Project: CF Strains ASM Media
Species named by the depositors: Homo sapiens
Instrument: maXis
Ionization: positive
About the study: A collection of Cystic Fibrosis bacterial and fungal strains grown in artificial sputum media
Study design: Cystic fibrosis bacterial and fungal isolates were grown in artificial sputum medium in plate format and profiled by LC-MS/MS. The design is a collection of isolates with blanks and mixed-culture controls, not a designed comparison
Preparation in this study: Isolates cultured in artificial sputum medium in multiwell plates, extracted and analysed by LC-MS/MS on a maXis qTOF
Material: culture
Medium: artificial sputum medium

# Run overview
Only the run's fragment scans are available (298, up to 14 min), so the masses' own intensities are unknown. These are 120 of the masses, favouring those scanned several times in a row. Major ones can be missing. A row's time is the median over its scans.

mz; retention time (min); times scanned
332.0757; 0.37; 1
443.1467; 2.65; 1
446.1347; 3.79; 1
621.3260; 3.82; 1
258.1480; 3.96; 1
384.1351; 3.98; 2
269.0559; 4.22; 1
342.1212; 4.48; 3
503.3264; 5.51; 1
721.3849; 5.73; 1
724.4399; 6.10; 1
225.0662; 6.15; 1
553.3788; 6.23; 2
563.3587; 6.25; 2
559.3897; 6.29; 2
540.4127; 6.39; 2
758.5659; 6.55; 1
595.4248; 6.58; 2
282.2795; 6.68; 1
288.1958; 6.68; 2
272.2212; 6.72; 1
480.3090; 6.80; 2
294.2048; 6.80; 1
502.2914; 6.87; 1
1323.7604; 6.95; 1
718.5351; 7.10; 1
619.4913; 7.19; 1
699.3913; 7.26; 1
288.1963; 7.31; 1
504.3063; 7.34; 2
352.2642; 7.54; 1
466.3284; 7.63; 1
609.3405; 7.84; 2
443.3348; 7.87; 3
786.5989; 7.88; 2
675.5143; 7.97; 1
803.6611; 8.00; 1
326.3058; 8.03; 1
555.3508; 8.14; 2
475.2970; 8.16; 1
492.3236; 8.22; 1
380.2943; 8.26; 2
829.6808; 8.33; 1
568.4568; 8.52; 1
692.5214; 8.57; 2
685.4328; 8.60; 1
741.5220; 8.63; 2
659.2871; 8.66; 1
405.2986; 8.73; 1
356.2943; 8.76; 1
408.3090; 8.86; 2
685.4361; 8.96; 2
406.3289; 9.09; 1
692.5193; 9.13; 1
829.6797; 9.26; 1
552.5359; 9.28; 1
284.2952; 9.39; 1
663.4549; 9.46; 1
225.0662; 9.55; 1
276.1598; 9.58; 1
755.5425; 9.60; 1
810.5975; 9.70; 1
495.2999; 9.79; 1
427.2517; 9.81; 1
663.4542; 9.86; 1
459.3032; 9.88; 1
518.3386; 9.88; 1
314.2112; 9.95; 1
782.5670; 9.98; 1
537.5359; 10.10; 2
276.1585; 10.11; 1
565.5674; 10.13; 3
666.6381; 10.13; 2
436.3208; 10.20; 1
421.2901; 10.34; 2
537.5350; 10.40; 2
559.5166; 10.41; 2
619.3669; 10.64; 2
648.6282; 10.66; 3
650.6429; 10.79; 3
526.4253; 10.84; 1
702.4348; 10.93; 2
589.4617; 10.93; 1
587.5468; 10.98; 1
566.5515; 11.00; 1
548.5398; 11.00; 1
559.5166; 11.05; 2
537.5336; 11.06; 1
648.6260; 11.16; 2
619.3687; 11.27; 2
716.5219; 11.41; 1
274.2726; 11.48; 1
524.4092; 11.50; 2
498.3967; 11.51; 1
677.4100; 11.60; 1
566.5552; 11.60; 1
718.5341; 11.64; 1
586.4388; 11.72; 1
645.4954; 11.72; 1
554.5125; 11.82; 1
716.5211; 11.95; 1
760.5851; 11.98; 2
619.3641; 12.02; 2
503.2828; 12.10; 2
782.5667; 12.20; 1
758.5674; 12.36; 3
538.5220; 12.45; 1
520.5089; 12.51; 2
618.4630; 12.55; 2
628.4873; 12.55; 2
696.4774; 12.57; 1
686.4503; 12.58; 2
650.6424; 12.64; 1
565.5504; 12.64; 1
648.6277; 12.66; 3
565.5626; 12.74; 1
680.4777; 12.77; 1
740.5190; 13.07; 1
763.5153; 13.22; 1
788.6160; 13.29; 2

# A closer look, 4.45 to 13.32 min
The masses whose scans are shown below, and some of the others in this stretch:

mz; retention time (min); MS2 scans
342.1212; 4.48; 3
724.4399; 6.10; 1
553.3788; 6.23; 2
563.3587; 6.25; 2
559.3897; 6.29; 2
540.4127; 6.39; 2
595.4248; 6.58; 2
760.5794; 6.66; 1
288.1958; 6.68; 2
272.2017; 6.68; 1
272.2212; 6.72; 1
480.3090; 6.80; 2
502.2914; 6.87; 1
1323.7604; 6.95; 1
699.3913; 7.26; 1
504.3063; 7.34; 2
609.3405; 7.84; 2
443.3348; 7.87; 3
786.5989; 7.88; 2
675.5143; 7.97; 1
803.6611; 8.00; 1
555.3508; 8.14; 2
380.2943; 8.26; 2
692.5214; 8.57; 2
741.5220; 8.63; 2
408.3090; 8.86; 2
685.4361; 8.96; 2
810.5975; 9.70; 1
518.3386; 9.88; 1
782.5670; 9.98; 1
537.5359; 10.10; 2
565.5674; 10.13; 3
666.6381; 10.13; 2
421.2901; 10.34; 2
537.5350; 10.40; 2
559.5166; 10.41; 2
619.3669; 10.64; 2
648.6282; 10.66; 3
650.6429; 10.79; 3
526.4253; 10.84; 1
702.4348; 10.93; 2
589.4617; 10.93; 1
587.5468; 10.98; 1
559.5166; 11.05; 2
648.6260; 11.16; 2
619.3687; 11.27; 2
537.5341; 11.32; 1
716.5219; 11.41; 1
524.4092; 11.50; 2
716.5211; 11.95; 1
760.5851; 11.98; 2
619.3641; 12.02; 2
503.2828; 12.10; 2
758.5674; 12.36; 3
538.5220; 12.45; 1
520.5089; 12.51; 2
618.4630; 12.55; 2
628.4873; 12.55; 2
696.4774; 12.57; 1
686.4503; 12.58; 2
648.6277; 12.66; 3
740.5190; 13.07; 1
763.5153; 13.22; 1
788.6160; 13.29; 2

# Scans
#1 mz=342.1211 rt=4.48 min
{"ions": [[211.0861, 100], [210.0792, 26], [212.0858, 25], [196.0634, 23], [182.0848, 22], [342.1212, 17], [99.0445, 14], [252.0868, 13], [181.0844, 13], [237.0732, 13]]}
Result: Losses from the precursor: C5H8O4 to 210.0792, C6H10O4 to 196.0634.

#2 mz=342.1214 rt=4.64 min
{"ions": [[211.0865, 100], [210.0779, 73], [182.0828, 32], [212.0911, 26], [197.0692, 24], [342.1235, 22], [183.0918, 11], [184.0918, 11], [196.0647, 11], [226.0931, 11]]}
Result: Losses from the precursor: C5H8O4 to 210.0779, C6H10O4 to 196.0647.

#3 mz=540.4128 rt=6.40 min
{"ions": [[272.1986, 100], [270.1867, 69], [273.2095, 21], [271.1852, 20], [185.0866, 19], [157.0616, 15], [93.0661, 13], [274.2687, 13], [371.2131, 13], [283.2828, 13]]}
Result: Best ion formula, uncertain: C26H59N3O6P+. Another ion of the same compound would help confirm this.

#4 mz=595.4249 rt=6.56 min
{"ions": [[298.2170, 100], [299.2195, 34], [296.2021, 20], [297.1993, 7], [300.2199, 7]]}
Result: Best ion formula, uncertain: C40H55N2O2+. Estimated probability 0.81. Likely class: Quinolines and derivatives.
Peaks: 296.2021 C20H26NO+; 298.2170 C20H28NO+

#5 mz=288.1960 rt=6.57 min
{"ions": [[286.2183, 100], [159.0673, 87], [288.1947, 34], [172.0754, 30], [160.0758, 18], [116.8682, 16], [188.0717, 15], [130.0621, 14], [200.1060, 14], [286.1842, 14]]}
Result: Best ion formula, uncertain: C18H26NO2+. Some main peaks are unassigned, so the spectrum may be mixed.

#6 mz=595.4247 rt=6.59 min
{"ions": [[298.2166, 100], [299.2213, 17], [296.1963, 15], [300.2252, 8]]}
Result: Best ion formula, uncertain: C40H55N2O2+. Estimated probability 0.81. Likely class: Quinolines and derivatives.
Peaks: 298.2166 C20H28NO+

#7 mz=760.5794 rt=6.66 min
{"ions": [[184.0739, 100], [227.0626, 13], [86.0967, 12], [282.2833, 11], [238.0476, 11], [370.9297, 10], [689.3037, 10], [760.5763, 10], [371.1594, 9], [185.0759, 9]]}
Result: Tentatively the lipid PC 34:1 (C42H82NO8P, [M+H]+). Estimated probability 0.57.
Peaks: 86.0967 C5H12N+; 184.0739 C5H15NO4P+; 238.0476 C7H13NO6P+; 371.1594 C18H28O6P+; 760.5763 C42H83NO8P+ (precursor)

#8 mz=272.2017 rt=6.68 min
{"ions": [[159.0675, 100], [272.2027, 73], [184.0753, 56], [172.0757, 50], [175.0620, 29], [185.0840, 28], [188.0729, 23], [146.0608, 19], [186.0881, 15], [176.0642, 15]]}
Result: No confident match or formula.

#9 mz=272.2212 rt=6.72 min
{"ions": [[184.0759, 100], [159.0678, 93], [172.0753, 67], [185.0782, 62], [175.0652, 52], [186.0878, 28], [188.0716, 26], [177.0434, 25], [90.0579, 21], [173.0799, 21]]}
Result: Unassigned.

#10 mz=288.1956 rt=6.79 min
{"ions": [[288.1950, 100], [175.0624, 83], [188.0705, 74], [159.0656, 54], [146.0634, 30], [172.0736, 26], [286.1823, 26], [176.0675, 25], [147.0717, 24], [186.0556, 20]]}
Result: Composition C18H26NO2+; not identified further.

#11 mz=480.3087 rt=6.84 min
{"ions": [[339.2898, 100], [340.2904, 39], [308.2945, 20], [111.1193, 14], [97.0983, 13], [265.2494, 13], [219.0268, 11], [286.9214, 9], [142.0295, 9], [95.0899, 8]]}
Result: Fragments are those of a lysophosphatidylethanolamine. Mass fits LPE 18:1, C23H46NO7P, as [M+H]+. The chain is known only by its carbons and double bonds.
Peaks: 308.2945 C20H38NO+; 339.2898 C21H39O3+

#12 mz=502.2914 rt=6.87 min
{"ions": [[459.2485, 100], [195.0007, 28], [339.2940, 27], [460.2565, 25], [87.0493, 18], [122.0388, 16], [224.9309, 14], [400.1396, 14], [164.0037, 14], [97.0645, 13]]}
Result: Comes out with scan 11, and the two masses fit one molecule, C23H46NO7P, as [M+H]+ there and [M+Na]+ here. Probably LPE 18:1, C23H46NO7P, as [M+Na]+.

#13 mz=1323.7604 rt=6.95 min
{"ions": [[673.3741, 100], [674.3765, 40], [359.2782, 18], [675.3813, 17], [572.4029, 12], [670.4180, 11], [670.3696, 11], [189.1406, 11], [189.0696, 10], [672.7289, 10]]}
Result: Best ion formula, uncertain: C64H116NaO26+. Another ion of the same compound would help confirm this. Some main peaks are unassigned, so the spectrum may be mixed.

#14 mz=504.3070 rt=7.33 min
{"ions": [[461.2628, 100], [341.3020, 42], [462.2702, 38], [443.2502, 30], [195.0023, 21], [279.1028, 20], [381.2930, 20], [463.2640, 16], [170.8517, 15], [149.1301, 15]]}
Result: Tentatively the lipid LPE 18:0 (C23H48NO7P, [M+Na]+). Estimated probability 0.57.
Peaks: 195.0023 C3H9NaO6P+; 443.2502 C21H41NaO6P+; 461.2628 C21H43NaO7P+

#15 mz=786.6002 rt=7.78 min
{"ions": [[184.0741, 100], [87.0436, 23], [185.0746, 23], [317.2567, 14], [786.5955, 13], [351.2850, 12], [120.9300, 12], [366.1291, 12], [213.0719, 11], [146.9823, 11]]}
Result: Best ion formula, uncertain: C44H85NO8P+. Estimated probability 0.81. Likely class: Glycerophospholipids.
Peaks: 87.0436 C4H7O2+; 184.0741 C5H15NO4P+; 786.5955 C44H85NO8P+ (precursor)

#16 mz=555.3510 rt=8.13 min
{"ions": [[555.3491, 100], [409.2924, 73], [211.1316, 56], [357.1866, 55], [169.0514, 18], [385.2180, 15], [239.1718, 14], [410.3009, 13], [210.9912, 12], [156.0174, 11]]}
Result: Best ion formula, uncertain: C28H52NaO9+. Estimated probability 0.55.
Ranked candidates for C28H52O9 [M+Na]+: 0.10 CCCCCCCCCC(CC(=O)O)OC(=O)CC(CCCCCCC)OC1OC(C)C(O)C(O)C1O; 0.90 none of these
Peaks: 357.1866 C16H30NaO7+; 385.2180 C18H34NaO7+; 409.2924 C22H42NaO5+; 555.3491 C28H52NaO9+ (precursor)

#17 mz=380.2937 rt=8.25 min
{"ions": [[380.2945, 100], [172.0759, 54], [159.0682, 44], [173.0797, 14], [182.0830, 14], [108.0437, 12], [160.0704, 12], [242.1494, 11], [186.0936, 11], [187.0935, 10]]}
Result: Best ion formula, uncertain: C26H38NO+. A better scan would help confirm this.

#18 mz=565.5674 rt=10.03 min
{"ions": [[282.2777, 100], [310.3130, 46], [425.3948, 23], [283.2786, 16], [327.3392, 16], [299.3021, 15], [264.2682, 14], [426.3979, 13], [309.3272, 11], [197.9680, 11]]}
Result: Best ion formula, uncertain: C36H73N2O2+. Estimated probability 0.59.
Ranked candidates for C36H72N2O2 [M+H]+: 0.20 N-[2-(hexadecanoylamino)ethyl]octadecanamide, CCCCCCCCCCCCCCCCCC(=O)NCCNC(=O)CCCCCCCCCCCCCCC; 0.06 N-[4-(hexadecanoylamino)butyl]hexadecanamide, CCCCCCCCCCCCCCCC(=O)NCCCCNC(=O)CCCCCCCCCCCCCCC; 0.74 none of these
Peaks: 264.2682 C18H34N+; 282.2777 C18H36NO+; 309.3272 C20H41N2+; 310.3130 C20H40NO+; 327.3392 C20H43N2O+

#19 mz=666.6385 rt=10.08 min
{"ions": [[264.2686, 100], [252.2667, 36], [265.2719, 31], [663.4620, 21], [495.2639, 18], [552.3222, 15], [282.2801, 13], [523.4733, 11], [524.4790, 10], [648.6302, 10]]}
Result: Probably Cer 42:1;O3, C42H83NO4, as [M+H]+. Estimated probability 0.74.
Peaks: 252.2667 C17H34N+; 264.2686 C18H34N+; 282.2801 C18H36NO+; 523.4733 C33H63O4+; 648.6302 C42H82NO3+

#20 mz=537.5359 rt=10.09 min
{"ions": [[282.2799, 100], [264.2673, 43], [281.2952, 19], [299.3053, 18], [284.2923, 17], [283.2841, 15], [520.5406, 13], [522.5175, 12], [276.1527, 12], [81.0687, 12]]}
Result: Best ion formula, uncertain: C34H69N2O2+. A better scan would help confirm this. Estimated probability 0.80.
Ranked candidates for C34H68N2O2 [M+H]+: 0.28 N-[2-(hexadecanoylamino)ethyl]hexadecanamide, CCCCCCCCCCCCCCCC(=O)NCCNC(=O)CCCCCCCCCCCCCCC; 0.04 2-hexyl-N-[2-(2-hexyldecanoylamino)ethyl]decanamide, CCCCCCCCC(CCCCCC)C(=O)NCCNC(=O)C(CCCCCC)CCCCCCCC; 0.68 none of these
Peaks: 81.0687 C6H9+; 264.2673 C18H34N+; 281.2952 C18H37N2+; 282.2799 C18H36NO+; 299.3053 C18H39N2O+

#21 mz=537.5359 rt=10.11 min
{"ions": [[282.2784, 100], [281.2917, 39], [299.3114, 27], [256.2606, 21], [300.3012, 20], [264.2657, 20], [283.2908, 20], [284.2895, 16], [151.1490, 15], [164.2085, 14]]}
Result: Best ion formula, uncertain: C34H69N2O2+. Some main peaks are unassigned, so the spectrum may be mixed.

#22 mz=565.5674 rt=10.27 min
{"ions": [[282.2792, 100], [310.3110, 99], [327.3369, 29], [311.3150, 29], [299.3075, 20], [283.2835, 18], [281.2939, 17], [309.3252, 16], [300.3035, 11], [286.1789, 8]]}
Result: Likely N-[2-(hexadecanoylamino)ethyl]octadecanamide, CCCCCCCCCCCCCCCCCC(=O)NCCNC(=O)CCCCCCCCCCCCCCC or a close isomer (C36H72N2O2, [M+H]+). Estimated probability 0.71.
Peaks: 281.2939 C18H37N2+; 282.2792 C18H36NO+; 299.3075 C18H39N2O+; 309.3252 C20H41N2+; 310.3110 C20H40NO+; 327.3369 C20H43N2O+

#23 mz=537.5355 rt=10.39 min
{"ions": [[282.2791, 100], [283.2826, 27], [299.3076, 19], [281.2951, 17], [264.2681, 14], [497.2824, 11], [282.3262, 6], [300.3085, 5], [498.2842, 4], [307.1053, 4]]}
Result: [M+H]+ of C34H68N2O2; a weak lead is N-[2-(hexadecanoylamino)ethyl]hexadecanamide, CCCCCCCCCCCCCCCC(=O)NCCNC(=O)CCCCCCCCCCCCCCC or something close to it. A better scan would help confirm this. Estimated probability 0.56.
Peaks: 264.2681 C18H34N+; 281.2951 C18H37N2+; 282.2791 C18H36NO+; 299.3076 C18H39N2O+

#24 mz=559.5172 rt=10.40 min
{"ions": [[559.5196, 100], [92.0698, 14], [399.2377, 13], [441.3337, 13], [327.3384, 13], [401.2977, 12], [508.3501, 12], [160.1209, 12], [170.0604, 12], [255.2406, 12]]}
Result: Comes out with scan 23, and together they fit one molecule, C34H68N2O2, as [M+H]+ there and [M+Na]+ here. That would make the ion C34H68N2NaO2+.

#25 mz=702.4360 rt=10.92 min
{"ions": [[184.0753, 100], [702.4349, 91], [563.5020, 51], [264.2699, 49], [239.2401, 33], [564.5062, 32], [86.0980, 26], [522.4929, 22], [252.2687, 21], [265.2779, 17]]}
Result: Tentatively the lipid PS 30:3 (C36H64NO10P, [M+H]+).

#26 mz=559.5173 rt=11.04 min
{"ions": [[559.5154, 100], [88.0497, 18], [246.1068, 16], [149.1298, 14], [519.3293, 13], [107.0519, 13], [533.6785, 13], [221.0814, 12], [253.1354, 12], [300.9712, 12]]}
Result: Best ion formula, uncertain: C34H68N2NaO2+. Another ion of the same compound would help confirm this.

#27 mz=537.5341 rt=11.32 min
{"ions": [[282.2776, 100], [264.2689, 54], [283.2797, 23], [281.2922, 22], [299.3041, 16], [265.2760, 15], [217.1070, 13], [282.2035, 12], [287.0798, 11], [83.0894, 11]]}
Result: Likely formula C34H68N2O2 ([M+H]+, ion C34H69N2O2+). A better scan would help confirm this. Estimated probability 0.70.
Ranked candidates for C34H68N2O2 [M+H]+: 0.24 N-[2-(hexadecanoylamino)ethyl]hexadecanamide, CCCCCCCCCCCCCCCC(=O)NCCNC(=O)CCCCCCCCCCCCCCC; 0.76 none of these
Peaks: 264.2689 C18H34N+; 282.2776 C18H36NO+; 299.3041 C18H39N2O+

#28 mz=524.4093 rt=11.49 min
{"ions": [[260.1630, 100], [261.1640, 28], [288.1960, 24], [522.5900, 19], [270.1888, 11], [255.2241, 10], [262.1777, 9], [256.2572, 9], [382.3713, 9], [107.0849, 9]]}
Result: Best ion formula, uncertain: C34H54NO3+. A better scan would help confirm this. Estimated probability 0.82.
Peaks: 107.0849 C8H11+; 260.1630 C16H22NO2+; 288.1960 C18H26NO2+; 382.3713 C24H48NO2+

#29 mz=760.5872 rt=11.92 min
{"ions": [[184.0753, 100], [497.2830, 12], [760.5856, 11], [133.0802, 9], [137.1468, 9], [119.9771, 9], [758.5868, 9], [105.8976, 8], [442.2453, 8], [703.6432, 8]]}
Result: Probably PC 34:1, C42H82NO8P, as [M+H]+. Estimated probability 0.74.
Peaks: 184.0753 C12H10NO+; 760.5856 C42H83NO8P+ (precursor)

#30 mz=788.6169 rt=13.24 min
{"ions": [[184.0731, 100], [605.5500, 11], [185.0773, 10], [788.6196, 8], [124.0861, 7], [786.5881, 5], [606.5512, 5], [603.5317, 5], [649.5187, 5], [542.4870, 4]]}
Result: Likely formula C44H86NO8P ([M+H]+, ion C44H87NO8P+). Estimated probability 0.88. Likely class: Glycerophospholipids.
Peaks: 184.0731 C5H15NO4P+; 603.5317 C39H71O4+; 605.5500 C39H73O4+; 649.5187 C36H74O7P+; 788.6196 C44H87NO8P+ (precursor)

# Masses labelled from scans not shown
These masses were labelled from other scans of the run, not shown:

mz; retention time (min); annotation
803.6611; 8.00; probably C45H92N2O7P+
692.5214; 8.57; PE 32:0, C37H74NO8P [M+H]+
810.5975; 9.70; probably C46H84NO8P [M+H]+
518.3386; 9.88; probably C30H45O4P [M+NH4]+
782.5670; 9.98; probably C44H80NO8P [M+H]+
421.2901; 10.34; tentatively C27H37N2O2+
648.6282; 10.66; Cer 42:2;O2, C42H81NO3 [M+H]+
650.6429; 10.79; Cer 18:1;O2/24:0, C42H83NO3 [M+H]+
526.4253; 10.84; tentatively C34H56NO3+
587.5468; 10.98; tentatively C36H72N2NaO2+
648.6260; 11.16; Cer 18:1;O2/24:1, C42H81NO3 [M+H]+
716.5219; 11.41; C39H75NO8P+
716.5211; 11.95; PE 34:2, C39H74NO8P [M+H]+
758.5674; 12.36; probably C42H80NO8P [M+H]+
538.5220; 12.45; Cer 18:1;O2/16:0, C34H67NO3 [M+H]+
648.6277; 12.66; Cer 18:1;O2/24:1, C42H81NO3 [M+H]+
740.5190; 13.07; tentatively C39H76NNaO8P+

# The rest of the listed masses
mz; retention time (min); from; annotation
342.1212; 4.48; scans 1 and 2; unknown
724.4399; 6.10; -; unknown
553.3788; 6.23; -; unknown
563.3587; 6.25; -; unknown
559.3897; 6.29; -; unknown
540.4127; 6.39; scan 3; tentatively C26H59N3O6P+
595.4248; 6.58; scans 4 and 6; tentatively C40H55N2O2+
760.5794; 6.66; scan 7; tentatively PC 34:1, C42H82NO8P [M+H]+
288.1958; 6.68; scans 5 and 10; tentatively C18H26NO2+ (the spectrum may be mixed)
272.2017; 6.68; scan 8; unknown
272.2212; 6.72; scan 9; unknown
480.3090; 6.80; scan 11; LPE 18:1, C23H46NO7P [M+H]+
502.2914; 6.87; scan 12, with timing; probably [M+Na]+ of the molecule that gives 480.3090 (LPE 18:1)
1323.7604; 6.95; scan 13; tentatively C64H116NaO26+ (the spectrum may be mixed)
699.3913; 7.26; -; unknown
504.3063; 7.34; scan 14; tentatively LPE 18:0, C23H48NO7P [M+Na]+
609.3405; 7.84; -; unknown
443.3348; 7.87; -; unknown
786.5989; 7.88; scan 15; tentatively C44H85NO8P+
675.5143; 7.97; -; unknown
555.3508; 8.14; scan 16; tentatively C28H52NaO9+
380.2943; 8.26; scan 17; tentatively C26H38NO+
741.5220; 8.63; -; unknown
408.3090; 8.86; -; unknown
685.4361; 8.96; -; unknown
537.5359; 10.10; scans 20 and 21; tentatively C34H69N2O2+
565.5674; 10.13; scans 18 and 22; likely N-[2-(hexadecanoylamino)ethyl]octadecanamide or an isomer, C36H72N2O2 [M+H]+, usually a lab contaminant
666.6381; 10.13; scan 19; likely Cer 42:1;O3, C42H83NO4 [M+H]+
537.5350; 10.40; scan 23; tentatively N-[2-(hexadecanoylamino)ethyl]hexadecanamide or an isomer, C34H68N2O2 [M+H]+, usually a lab contaminant
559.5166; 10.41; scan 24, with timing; probably [M+Na]+ of the molecule that gives 537.5350 (tentatively N-[2-(hexadecanoylamino)ethyl]hexadecanamide or an isomer), usually a lab contaminant
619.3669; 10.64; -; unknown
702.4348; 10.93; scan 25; tentatively PS 30:3, C36H64NO10P [M+H]+
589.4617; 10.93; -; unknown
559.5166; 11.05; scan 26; tentatively C34H68N2NaO2+
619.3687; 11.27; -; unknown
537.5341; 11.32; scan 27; probably C34H68N2O2 [M+H]+
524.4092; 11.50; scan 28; tentatively C34H54NO3+
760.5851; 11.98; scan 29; likely PC 34:1, C42H82NO8P [M+H]+
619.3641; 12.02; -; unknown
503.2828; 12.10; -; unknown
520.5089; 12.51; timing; probably [M+H-H2O]+ of the molecule that gives 538.5220 (Cer 18:1;O2/16:0)
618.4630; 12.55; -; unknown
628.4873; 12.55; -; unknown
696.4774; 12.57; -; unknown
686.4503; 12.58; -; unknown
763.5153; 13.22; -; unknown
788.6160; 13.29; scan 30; probably C44H86NO8P [M+H]+

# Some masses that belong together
- At 6.80 min, 2 masses probably come from one molecule, LPE 18:1 (C23H46NO7P): 480.3090 [M+H]+ and 502.2914 [M+Na]+.
- At 10.40 min, 2 masses probably come from one molecule, tentatively N-[2-(hexadecanoylamino)ethyl]hexadecanamide or an isomer (C34H68N2O2), usually a lab contaminant: 537.5350 [M+H]+ and 559.5166 [M+Na]+.
- At 12.45 min, 2 masses probably come from one molecule, Cer 18:1;O2/16:0 (C34H67NO3): 538.5220 [M+H]+ and 520.5089 [M+H-H2O]+.